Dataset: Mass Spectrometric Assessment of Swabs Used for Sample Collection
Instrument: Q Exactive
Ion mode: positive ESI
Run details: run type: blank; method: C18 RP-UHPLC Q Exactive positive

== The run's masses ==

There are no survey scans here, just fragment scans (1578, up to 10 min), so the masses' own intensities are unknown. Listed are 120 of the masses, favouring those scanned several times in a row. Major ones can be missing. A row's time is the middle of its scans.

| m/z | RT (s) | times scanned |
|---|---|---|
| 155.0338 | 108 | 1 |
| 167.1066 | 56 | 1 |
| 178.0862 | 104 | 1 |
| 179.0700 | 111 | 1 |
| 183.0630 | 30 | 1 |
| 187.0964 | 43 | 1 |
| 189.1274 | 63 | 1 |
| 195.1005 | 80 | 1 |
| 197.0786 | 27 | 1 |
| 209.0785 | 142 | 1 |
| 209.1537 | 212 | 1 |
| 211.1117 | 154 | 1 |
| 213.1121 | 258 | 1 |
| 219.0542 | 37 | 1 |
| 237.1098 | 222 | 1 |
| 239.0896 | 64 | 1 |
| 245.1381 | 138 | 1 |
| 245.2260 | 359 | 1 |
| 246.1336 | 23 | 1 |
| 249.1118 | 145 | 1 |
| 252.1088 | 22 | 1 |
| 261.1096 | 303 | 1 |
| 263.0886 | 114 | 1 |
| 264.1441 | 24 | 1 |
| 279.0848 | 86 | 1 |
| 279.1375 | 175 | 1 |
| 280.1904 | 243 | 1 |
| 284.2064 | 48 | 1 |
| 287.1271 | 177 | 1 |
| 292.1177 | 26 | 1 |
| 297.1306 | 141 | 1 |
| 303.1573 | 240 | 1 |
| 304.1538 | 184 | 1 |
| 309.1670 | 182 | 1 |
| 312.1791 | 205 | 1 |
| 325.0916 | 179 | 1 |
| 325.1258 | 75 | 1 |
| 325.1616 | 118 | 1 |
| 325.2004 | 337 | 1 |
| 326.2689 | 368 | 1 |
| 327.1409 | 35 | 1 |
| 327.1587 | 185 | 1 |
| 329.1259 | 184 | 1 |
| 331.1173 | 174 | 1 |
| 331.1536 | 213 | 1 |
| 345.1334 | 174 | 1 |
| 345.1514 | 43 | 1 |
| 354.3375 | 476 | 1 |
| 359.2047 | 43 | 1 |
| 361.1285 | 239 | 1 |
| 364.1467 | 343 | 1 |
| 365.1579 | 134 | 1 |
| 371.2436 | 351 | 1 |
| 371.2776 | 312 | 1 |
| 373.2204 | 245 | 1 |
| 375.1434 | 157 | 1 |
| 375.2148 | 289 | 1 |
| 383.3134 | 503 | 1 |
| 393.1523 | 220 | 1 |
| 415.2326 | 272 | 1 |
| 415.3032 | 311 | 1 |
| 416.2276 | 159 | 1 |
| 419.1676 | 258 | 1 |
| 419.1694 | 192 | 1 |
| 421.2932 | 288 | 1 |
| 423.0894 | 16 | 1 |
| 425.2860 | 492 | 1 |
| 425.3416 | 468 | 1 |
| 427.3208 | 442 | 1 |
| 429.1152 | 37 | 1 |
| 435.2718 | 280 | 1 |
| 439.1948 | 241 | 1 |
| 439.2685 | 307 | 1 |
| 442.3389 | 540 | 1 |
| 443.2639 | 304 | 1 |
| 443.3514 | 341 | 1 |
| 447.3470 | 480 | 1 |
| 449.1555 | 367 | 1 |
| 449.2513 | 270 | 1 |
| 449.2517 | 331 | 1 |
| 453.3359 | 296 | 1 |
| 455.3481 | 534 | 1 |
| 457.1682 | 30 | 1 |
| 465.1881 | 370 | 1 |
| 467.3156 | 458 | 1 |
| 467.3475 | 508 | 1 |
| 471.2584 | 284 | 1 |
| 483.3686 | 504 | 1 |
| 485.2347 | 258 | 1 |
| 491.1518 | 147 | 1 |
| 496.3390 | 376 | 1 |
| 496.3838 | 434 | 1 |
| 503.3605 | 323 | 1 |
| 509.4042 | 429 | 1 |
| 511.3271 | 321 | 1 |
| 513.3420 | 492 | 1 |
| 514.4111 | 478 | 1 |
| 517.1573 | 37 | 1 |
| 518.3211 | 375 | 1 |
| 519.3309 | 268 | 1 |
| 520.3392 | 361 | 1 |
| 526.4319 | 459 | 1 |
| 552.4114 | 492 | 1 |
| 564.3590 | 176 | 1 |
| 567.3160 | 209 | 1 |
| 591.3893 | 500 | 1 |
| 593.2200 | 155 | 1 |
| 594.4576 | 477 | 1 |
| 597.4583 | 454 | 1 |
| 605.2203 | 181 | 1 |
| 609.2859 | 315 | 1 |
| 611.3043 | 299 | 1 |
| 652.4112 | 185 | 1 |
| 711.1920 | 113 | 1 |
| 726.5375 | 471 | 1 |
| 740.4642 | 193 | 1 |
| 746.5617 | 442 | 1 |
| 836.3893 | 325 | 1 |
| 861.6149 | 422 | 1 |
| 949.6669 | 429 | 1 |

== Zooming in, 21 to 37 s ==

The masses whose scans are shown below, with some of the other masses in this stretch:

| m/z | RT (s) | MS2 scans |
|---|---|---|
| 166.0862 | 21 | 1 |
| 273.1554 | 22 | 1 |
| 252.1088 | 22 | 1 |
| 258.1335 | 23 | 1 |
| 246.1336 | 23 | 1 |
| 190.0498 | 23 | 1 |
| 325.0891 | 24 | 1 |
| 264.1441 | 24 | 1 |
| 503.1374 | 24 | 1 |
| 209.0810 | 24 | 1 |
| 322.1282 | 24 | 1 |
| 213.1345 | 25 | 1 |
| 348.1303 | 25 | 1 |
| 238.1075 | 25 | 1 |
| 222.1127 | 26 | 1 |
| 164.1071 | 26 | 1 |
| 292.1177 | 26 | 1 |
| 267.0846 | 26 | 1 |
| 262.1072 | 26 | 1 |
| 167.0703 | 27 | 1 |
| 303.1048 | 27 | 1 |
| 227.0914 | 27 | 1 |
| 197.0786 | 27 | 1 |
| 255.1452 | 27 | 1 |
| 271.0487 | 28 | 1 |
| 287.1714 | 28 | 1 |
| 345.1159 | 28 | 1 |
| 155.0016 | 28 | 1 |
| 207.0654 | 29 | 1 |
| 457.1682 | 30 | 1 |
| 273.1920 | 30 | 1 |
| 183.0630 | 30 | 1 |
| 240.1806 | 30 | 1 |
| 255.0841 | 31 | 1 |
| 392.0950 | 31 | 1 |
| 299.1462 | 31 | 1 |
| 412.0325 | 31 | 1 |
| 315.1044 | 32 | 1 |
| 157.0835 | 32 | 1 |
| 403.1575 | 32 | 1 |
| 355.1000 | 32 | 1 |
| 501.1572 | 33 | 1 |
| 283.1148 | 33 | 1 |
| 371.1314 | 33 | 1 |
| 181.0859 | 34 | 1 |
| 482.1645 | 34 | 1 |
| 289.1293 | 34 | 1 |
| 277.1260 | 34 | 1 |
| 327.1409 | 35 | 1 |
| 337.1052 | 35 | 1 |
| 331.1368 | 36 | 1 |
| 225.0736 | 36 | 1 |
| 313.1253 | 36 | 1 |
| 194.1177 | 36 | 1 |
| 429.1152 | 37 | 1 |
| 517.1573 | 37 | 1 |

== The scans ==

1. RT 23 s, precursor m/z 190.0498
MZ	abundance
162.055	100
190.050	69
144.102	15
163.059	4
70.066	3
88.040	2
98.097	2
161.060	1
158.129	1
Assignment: C10H8NO3+; most likely C10H7NO3 as [M+H]+. No structure assigned. Class: Quinolines and derivatives.
Assigned peaks:
162.055 = C9H8NO2+ (CO lost)
190.050 = C10H8NO3+ (precursor)

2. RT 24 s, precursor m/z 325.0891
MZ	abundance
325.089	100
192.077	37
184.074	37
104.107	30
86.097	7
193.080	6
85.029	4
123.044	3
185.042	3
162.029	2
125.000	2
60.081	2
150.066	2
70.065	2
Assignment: By mass alone: 123.044 C7H7O2+, 104.107 C5H14NO+, 86.097 C5H12N+, 85.029 C4H5O2+, 60.081 C3H10N+. Commonly read as 104.107 (choline), though other structures fit. No formula scored well. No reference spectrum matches.

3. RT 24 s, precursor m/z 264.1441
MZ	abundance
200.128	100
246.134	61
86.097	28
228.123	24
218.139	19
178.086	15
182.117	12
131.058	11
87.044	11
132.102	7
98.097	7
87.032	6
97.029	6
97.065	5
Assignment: C11H22NO6+; most likely C11H21NO6 as [M+H]+. No structure assigned. Class: Carboxylic acids and derivatives.
Chance of each structure for C11H21NO6 [M+H]+:
CC(C)CC(NCC(=O)C(O)C(O)CO)C(=O)O: 19%
CC(C)CC(NCC1(O)OCC(O)C1O)C(=O)O (in silico): 6%
not listed: 75%
Assigned peaks:
86.097 = C5H12N+ (C6H10O6 lost)
87.044 = C4H7O2+ (C7H15NO4 lost)
97.029 = C5H5O2+
97.065 = C6H9O+ (C5H13NO5 lost)
98.097 = C6H12N+ (C5H10O6 lost)
132.102 = C6H14NO2+ (C5H8O4 lost)
178.086 = C10H12NO2+
182.117 = C10H16NO2+
200.128 = C10H18NO3+ (CH2O2 + H2O lost)
218.139 = C10H20NO4+ (CH2O2 lost)
228.123 = C11H18NO4+ (2 H2O lost)
246.134 = C11H20NO5+ (H2O lost)

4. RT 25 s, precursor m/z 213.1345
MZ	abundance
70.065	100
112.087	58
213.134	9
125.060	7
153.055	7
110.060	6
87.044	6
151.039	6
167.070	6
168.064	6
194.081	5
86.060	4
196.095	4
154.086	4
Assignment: C9H17N4O2+; most likely C9H16N4O2 as [M+H]+. No structure assigned.
Assigned peaks:
70.065 = C4H8N+ (C5H9N3O2 lost)
86.060 = C4H8NO+ (C5H9N3O lost)
87.044 = C4H7O2+ (C5H10N4 lost)
110.060 = C6H8NO+ (C3H9N3O lost)
112.087 = C5H10N3+ (C4H7NO2 lost)
125.060 = C7H9O2+ (C2H8N4 lost)
154.086 = C8H12NO2+ (CH5N3 lost)
213.134 = C9H17N4O2+ (precursor)

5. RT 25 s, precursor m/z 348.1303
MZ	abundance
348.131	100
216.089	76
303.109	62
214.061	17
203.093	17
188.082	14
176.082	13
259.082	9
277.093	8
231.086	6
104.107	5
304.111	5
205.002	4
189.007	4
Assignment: [M+H]+ of C15H17N5O5; probably Kinetin Riboside, OCC1OC(n2cnc3c(NCc4ccco4)ncnc32)C(O)C1O or a near isomer.
Chance of each structure for C15H17N5O5 [M+H]+:
Kinetin Riboside, OCC1OC(n2cnc3c(NCc4ccco4)ncnc32)C(O)C1O: 47%
CC#Cc1nc(N)c2c(C(N)=O)cn(C3OC(CO)C(O)C3O)c2n1: 6%
not listed: 47%
Assigned peaks:
176.082 = C9H10N3O+ (C6H8N2O4 lost)
188.082 = C10H10N3O+ (C5H8N2O4 lost)
203.093 = C10H11N4O+ (C5H7NO4 lost)
214.061 = C11H8N3O2+ (C4H10N2O3 lost)
216.089 = C10H10N5O+ (C5H8O4 lost)
259.082 = C12H11N4O3+ (C3H7NO2 lost)
277.093 = C12H13N4O4+ (C3H5NO lost)
303.109 = C14H15N4O4+ (CH3NO lost)
348.131 = C15H18N5O5+ (precursor)

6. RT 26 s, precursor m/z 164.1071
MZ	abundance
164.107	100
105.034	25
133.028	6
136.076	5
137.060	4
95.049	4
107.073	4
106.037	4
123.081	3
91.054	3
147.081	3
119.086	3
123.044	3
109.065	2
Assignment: C10H14NO+; most likely C10H13NO as [M+H]+. No structure assigned.
Assigned peaks:
91.054 = C7H7+ (C3H7NO lost)
95.049 = C6H7O+ (C4H7N lost)
105.034 = C7H5O+ (C3H9N lost)
107.073 = C7H9N+•
109.065 = C7H9O+ (C3H5N lost)
119.086 = C9H11+ (CH3NO lost)
123.081 = C8H11O+ (C2H3N lost)
136.076 = C8H10NO+ (C2H4 lost)
147.081 = C10H11O+ (NH3 lost)
164.107 = C10H14NO+ (precursor)

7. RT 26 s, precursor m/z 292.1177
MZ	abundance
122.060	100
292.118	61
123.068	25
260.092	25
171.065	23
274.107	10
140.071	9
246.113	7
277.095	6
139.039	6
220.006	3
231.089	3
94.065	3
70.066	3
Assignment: The ion is C15H18NO5+.
Assigned peaks:
122.060 = C7H8NO+ (C8H10O4 lost)
123.068 = C7H9NO+•
139.039 = C7H7O3+ (C8H11NO2 lost)
140.071 = C7H10NO2+ (C8H8O3 lost)
171.065 = C8H11O4+ (C7H7NO lost)
246.113 = C14H16NO3+ (CH2O2 lost)
260.092 = C14H14NO4+ (CH4O lost)
274.107 = C15H16NO4+ (H2O lost)
292.118 = C15H18NO5+ (precursor)

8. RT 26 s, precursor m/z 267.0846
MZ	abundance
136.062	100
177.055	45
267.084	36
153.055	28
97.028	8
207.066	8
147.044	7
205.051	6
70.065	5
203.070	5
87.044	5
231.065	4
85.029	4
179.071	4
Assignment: By mass alone: 153.055 C8H9O3+, 136.062 C5H6N5+, 97.028 C5H5O2+, 87.044 C4H7O2+, 70.065 C4H8N+. Commonly read as 136.062 (protonated adenine), though other structures fit. No formula scored well. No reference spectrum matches.

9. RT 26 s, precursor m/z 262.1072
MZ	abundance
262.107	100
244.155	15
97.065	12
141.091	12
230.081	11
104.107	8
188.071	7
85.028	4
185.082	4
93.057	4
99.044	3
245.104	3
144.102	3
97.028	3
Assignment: Tentative composition C14H16NO4+.
Assigned peaks:
85.028 = C4H5O2+ (C10H11NO2 lost)
93.057 = C6H7N+•
97.028 = C5H5O2+ (C9H11NO2 lost)
97.065 = C6H9O+ (C8H7NO3 lost)
99.044 = C5H7O2+ (C9H9NO2 lost)
141.091 = C8H13O2+ (C6H3NO2 lost)
185.082 = C9H13O4+ (C5H3N lost)
188.071 = C11H10NO2+ (C3H6O2 lost)
230.081 = C13H12NO3+ (CH4O lost)
245.104 = C14H15NO3+•
262.107 = C14H16NO4+ (precursor)

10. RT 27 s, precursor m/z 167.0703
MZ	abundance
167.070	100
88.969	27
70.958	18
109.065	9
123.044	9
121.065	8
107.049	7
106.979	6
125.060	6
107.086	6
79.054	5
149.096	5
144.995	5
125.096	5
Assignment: C9H11O3+; most likely C9H10O3 as [M+H]+. No structure assigned.

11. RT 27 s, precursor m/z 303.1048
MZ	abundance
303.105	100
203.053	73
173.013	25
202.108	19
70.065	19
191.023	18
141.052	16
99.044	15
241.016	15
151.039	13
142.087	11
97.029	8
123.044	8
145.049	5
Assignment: Losses from the precursor: C6H10O5 to 141.052. By mass alone: 142.087 C7H12NO2+, 99.044 C5H7O2+, 97.029 C5H5O2+, 70.065 C4H8N+. Commonly read as 70.065 (proline immonium), though other structures fit. No formula scored well. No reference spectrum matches.

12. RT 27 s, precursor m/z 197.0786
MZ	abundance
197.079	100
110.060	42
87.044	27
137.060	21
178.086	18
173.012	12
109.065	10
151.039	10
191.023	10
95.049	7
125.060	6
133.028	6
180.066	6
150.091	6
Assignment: The ion is C8H14NaO4+. Another ion of the same compound would help confirm this.

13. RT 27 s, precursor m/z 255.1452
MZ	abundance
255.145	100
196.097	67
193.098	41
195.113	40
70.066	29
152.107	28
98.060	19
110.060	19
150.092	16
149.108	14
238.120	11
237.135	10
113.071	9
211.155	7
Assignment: C11H19N4O3+; most likely C11H18N4O3 as [M+H]+. No structure assigned.
Assigned peaks:
70.066 = C4H8N+ (C7H11N3O3 lost)
98.060 = C5H8NO+ (C6H11N3O2 lost)
110.060 = C6H8NO+ (C5H11N3O2 lost)
113.071 = C5H9N2O+ (C6H10N2O2 lost)
149.108 = C9H13N2+ (C2H6N2O3 lost)
150.092 = C9H12NO+ (C2H7N3O2 lost)
152.107 = C9H14NO+ (C2H5N3O2 lost)
193.098 = C10H13N2O2+ (CH6N2O lost)
195.113 = C10H15N2O2+ (CH4N2O lost)
196.097 = C10H14NO3+ (CH5N3 lost)
211.155 = C10H19N4O+ (CO2 lost)
237.135 = C11H17N4O2+ (H2O lost)
255.145 = C11H19N4O3+ (precursor)

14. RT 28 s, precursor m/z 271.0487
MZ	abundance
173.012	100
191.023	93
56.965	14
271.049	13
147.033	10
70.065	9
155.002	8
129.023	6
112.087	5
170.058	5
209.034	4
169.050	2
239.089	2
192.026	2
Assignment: Reads as metal adduct ion.

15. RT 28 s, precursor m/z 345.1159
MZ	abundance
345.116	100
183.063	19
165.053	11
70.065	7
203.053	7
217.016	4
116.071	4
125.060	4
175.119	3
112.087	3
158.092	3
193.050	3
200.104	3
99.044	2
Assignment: Losses from the precursor: C6H10O5 to 183.063, C6H12O6 to 165.053. By mass alone: 158.092 C6H12N3O2+, 125.060 C7H9O2+, 116.071 C5H10NO2+, 112.087 C5H10N3+, 99.044 C5H7O2+, 70.065 C4H8N+. Commonly read as 70.065 (proline immonium), though other structures fit. No formula scored well. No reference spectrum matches.

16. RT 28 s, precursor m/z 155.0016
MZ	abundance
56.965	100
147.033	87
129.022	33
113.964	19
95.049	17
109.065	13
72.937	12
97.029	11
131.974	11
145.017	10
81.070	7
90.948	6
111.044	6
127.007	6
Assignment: Reads as calcium adduct ion (CaC5H7O3+).

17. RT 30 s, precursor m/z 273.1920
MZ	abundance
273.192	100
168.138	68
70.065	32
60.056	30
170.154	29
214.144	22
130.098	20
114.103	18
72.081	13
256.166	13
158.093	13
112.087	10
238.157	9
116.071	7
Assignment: C12H25N4O3+; most likely C12H24N4O3 as [M+H]+. No structure assigned. Class: Carboxylic acids and derivatives.
Assigned peaks:
70.065 = C4H8N+
72.081 = C4H10N+
112.087 = C5H10N3+ (C7H15NO3 lost)
114.103 = C5H12N3+ (C7H13NO3 lost)
116.071 = C5H10NO2+ (C7H15N3O lost)
130.098 = C5H12N3O+ (C7H13NO2 lost)
158.093 = C6H12N3O2+ (C6H13NO lost)
168.138 = C10H18NO+ (C2H7N3O2 lost)
170.154 = C10H20NO+ (C2H5N3O2 lost)
214.144 = C11H20NO3+ (CH5N3 lost)
256.166 = C12H22N3O3+ (NH3 lost)
273.192 = C12H25N4O3+ (precursor)

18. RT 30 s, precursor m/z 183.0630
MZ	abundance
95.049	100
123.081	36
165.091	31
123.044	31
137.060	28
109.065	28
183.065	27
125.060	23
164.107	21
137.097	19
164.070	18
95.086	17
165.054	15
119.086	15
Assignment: No formula scored well. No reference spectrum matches.

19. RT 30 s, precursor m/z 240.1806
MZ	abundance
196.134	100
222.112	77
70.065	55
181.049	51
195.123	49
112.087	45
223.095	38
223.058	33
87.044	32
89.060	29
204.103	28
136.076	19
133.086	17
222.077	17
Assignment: The ion is C10H26NO5+. A better scan would help confirm this.

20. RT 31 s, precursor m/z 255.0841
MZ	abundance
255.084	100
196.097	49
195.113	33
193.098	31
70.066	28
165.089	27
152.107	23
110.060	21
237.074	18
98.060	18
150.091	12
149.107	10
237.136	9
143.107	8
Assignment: Losses from the precursor: H2O to 237.074. By mass alone: 150.091 C9H12NO+, 143.107 C8H15O2+, 110.060 C6H8NO+, 98.060 C5H8NO+, 70.066 C4H8N+. Commonly read as 70.066 (proline immonium), though other structures fit. No formula scored well. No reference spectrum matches.

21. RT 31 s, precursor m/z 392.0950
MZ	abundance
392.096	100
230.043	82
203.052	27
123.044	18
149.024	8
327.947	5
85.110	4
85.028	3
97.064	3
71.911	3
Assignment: C16H19NNaO9+; most likely C16H19NO9 as [M+Na]+. No structure assigned.
Chance of each structure for C16H19NO9 [M+Na]+:
O=C(O)CC1(OC2OC(CO)C(O)C(O)C2O)C(=O)Nc2ccccc21: 15%
not listed: 85%
Assigned peaks:
85.028 = C4H5O2+
123.044 = C7H7O2+
149.024 = C8H5O3+
203.052 = C6H12NaO6+ (C10H7NO3 lost)
230.043 = C10H9NNaO4+ (C6H10O5 lost)
392.096 = C16H19NNaO9+ (precursor)

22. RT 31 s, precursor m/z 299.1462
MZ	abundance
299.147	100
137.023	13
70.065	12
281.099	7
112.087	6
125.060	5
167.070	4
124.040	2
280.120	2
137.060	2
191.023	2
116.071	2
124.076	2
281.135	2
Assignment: By mass alone: 124.076 C7H10NO+, 116.071 C5H10NO2+, 112.087 C5H10N3+, 70.065 C4H8N+. Commonly read as 70.065 (proline immonium), though other structures fit. No formula scored well. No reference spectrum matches.

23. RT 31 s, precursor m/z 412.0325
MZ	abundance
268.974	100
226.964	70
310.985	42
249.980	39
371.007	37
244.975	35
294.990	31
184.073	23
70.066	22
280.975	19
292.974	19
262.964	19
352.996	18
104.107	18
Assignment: Reads as inorganic or metal-containing ion.

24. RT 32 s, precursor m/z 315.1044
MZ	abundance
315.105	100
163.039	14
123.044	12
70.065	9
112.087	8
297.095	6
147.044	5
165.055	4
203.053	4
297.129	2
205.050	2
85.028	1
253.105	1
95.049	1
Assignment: Losses from the precursor: H2O to 297.095. Ranked ion formulas (unconfirmed): C10H15N6O6+, score 0.74. The first would be C10H14N6O6 as [M+H]+. If C10H15N6O6+: fragments: 297.095 C10H13N6O5+, 253.105 C9H13N6O3+, 112.087 C5H10N3+, 95.049 C6H7O+, 85.028 C4H5O2+, 70.065 C4H8N+. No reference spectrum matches.

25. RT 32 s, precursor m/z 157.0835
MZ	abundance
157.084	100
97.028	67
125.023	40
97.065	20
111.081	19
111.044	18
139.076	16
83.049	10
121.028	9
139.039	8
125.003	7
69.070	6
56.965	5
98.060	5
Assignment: Tentative composition C6H14NaO3+. A better scan would help confirm this.

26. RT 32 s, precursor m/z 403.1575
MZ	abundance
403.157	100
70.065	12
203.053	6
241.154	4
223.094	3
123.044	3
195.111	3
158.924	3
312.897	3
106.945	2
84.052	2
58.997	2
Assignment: Losses from the precursor: C6H12O6 to 223.094. By mass alone: 70.065 C4H8N+. Commonly read as 70.065 (proline immonium), though other structures fit. No formula scored well. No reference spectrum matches.

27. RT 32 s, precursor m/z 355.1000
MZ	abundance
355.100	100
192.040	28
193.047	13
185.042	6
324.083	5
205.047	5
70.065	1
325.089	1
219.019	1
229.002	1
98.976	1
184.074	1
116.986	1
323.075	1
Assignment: [M+Na]+ of C14H20O9; a weak lead is Leonuriside A, COc1cc(O)cc(OC)c1OC1OC(CO)C(O)C(O)C1O or something close to it. Class: Organooxygen compounds.
Chance of each structure for C14H20O9 [M+Na]+:
Leonuriside A, COc1cc(O)cc(OC)c1OC1OC(CO)C(O)C(O)C1O: 32%
Koaburaside, COc1cc(OC2OC(CO)C(O)C(O)C2O)cc(OC)c1O: 16%
not listed: 52%
Assigned peaks:
185.042 = C6H10NaO5+ (C8H10O4 lost)
192.040 = C8H9NaO4+•
193.047 = C8H10NaO4+ (C6H10O5 lost)
205.047 = C9H10NaO4+ (C5H10O5 lost)
324.083 = C13H17NaO8+•
355.100 = C14H20NaO9+ (precursor)

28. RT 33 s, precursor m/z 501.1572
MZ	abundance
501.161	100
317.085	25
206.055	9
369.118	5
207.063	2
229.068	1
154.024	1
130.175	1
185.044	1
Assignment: [M+Na]+ of C20H30O13; a weak lead is COc1cc(OC)c(OC2OC(COC3OCC(O)(CO)C3O)C(O)C(O)C2O)c(OC)c1 or something close to it. Class: Organooxygen compounds.
Assigned peaks:
185.044 = C8H9O5+
206.055 = C9H11NaO4+•
207.063 = C9H12NaO4+
229.068 = C8H14NaO6+
317.085 = C11H18NaO9+ (C9H12O4 lost)
369.118 = C17H21O9+
501.161 = C20H30NaO13+ (precursor)

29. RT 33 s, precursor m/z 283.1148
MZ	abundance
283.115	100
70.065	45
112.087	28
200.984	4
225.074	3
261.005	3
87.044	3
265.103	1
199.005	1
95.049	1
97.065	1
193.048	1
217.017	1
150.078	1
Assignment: By mass alone: 112.087 C5H10N3+, 87.044 C4H7O2+, 70.065 C4H8N+. Commonly read as 70.065 (proline immonium), though other structures fit. Ranked ion formulas (unconfirmed): C10H15N6O4+, score 0.32. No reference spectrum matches.

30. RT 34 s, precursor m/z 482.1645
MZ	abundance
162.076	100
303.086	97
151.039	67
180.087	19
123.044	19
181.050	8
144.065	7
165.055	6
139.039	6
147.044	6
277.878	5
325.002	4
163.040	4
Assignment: Ranked ion formulas (unconfirmed): C22H28NO11+, score 0.82. The first would be C22H24O11 as [M+NH4]+. If C22H28NO11+: fragment formulas: 303.086 C16H15O6+, 181.050 C9H9O4+, 180.087 C6H14NO5+, 165.055 C9H9O3+, 163.040 C9H7O3+, 162.076 C6H12NO4+, 151.039 C8H7O3+, 147.044 C9H7O2+, 139.039 C7H7O3+, 123.044 C7H7O2+. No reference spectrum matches.

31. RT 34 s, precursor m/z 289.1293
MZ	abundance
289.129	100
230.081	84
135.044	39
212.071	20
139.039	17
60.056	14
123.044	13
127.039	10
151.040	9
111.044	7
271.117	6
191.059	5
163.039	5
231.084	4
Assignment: C14H17N4O3+; most likely C14H16N4O3 as [M+H]+. No structure assigned.
Assigned peaks:
111.044 = C6H7O2+ (C8H10N4O lost)
123.044 = C7H7O2+ (C7H10N4O lost)
127.039 = C6H7O3+ (C8H10N4 lost)
135.044 = C8H7O2+ (C6H10N4O lost)
139.039 = C7H7O3+ (C7H10N4 lost)
151.040 = C8H7O3+ (C6H10N4 lost)
163.039 = C9H7O3+ (C5H10N4 lost)
212.071 = C13H10NO2+ (CH7N3O lost)
230.081 = C13H12NO3+ (CH5N3 lost)
289.129 = C14H17N4O3+ (precursor)

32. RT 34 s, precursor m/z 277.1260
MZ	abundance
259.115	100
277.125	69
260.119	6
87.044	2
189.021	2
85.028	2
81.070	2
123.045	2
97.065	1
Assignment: C10H22NaO7+; most likely C10H22O7 as [M+Na]+. No structure assigned.
Assigned peaks:
259.115 = C10H20NaO6+ (H2O lost)
277.125 = C10H22NaO7+ (precursor)

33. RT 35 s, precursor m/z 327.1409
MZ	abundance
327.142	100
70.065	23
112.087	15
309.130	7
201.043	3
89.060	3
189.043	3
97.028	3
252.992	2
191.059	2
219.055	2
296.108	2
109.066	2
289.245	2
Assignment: Losses from the precursor: H2O to 309.130. By mass alone: 112.087 C5H10N3+, 97.028 C5H5O2+, 89.060 C4H9O2+, 70.065 C4H8N+. Commonly read as 70.065 (proline immonium), though other structures fit. Ranked ion formulas (unconfirmed): C12H19N6O5+, score 0.22. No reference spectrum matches.

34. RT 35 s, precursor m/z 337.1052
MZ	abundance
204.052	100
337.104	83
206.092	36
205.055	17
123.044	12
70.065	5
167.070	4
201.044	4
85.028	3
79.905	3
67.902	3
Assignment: By mass alone: 123.044 C7H7O2+, 70.065 C4H8N+. No formula scored well. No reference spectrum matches.

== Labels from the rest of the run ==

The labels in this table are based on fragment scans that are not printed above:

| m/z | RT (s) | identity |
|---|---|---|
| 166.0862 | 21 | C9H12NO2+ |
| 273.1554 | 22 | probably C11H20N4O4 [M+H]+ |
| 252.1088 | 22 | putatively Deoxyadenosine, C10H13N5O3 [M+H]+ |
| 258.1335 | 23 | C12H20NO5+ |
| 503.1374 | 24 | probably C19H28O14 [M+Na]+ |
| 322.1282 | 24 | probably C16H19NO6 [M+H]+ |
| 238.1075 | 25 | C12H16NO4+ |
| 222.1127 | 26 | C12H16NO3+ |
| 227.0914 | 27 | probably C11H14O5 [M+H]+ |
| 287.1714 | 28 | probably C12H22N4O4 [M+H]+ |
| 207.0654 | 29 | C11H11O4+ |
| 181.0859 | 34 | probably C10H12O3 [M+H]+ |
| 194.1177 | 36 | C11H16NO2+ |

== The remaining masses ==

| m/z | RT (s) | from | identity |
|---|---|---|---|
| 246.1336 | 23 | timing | probably [M+H-H2O]+ of the molecule that gives 264.1441 (C11H21NO6) |
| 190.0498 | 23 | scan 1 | probably C10H7NO3 [M+H]+ |
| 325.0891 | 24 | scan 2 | not assigned |
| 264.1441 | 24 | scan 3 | probably C11H21NO6 [M+H]+ |
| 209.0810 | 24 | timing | probably [M+H-H2O]+ of the molecule that gives 227.0914 (C11H14O5) |
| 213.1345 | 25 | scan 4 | probably C9H16N4O2 [M+H]+ |
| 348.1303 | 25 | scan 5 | likely Kinetin Riboside or an isomer, C15H17N5O5 [M+H]+ |
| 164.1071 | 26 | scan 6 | probably C10H13NO [M+H]+ |
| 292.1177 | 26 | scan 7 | C15H18NO5+ |
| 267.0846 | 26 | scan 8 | not assigned |
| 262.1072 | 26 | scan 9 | tentatively C14H16NO4+ |
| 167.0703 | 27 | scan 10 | probably C9H10O3 [M+H]+ |
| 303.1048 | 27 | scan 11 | not assigned |
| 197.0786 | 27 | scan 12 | probably C8H14NaO4+ |
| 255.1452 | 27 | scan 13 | probably C11H18N4O3 [M+H]+ |
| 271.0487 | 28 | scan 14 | probably a metal adduct ion |
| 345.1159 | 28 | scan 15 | not assigned |
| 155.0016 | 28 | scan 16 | probably a calcium adduct ion |
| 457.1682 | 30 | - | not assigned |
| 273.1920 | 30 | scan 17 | probably C12H24N4O3 [M+H]+ |
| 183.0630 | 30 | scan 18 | not assigned |
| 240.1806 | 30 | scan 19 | probably C10H26NO5+ |
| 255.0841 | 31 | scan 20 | not assigned |
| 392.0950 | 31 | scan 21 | probably C16H19NO9 [M+Na]+ |
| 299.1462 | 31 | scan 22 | not assigned |
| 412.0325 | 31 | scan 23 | probably an inorganic or metal-containing ion |
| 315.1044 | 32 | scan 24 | not assigned |
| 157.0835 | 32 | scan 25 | tentatively C6H14NaO3+ |
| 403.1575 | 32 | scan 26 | not assigned |
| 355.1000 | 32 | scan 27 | tentatively Leonuriside A or an isomer, C14H20O9 [M+Na]+ |
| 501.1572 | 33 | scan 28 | tentatively COc1cc(OC)c(OC2OC(COC3OCC(O)(CO)C3O)C(O)C(O)C2O)c(OC)c1 or an isomer, C20H30O13 [M+Na]+ |
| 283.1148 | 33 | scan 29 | not assigned |
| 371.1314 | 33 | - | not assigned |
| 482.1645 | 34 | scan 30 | not assigned |
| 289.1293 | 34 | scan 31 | probably C14H16N4O3 [M+H]+ |
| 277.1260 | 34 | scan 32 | probably C10H22O7 [M+Na]+ |
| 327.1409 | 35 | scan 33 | not assigned |
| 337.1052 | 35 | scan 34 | not assigned |
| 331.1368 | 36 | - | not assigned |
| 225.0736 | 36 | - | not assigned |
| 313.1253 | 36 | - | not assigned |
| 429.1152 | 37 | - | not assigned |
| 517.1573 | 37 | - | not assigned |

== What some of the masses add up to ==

- At 24 s, 2 masses probably come from one molecule, C11H21NO6: 264.1441 [M+H]+ and 246.1336 [M+H-H2O]+.
- At 27 s, 2 masses probably come from one molecule, C11H14O5: 227.0914 [M+H]+ and 209.0810 [M+H-H2O]+.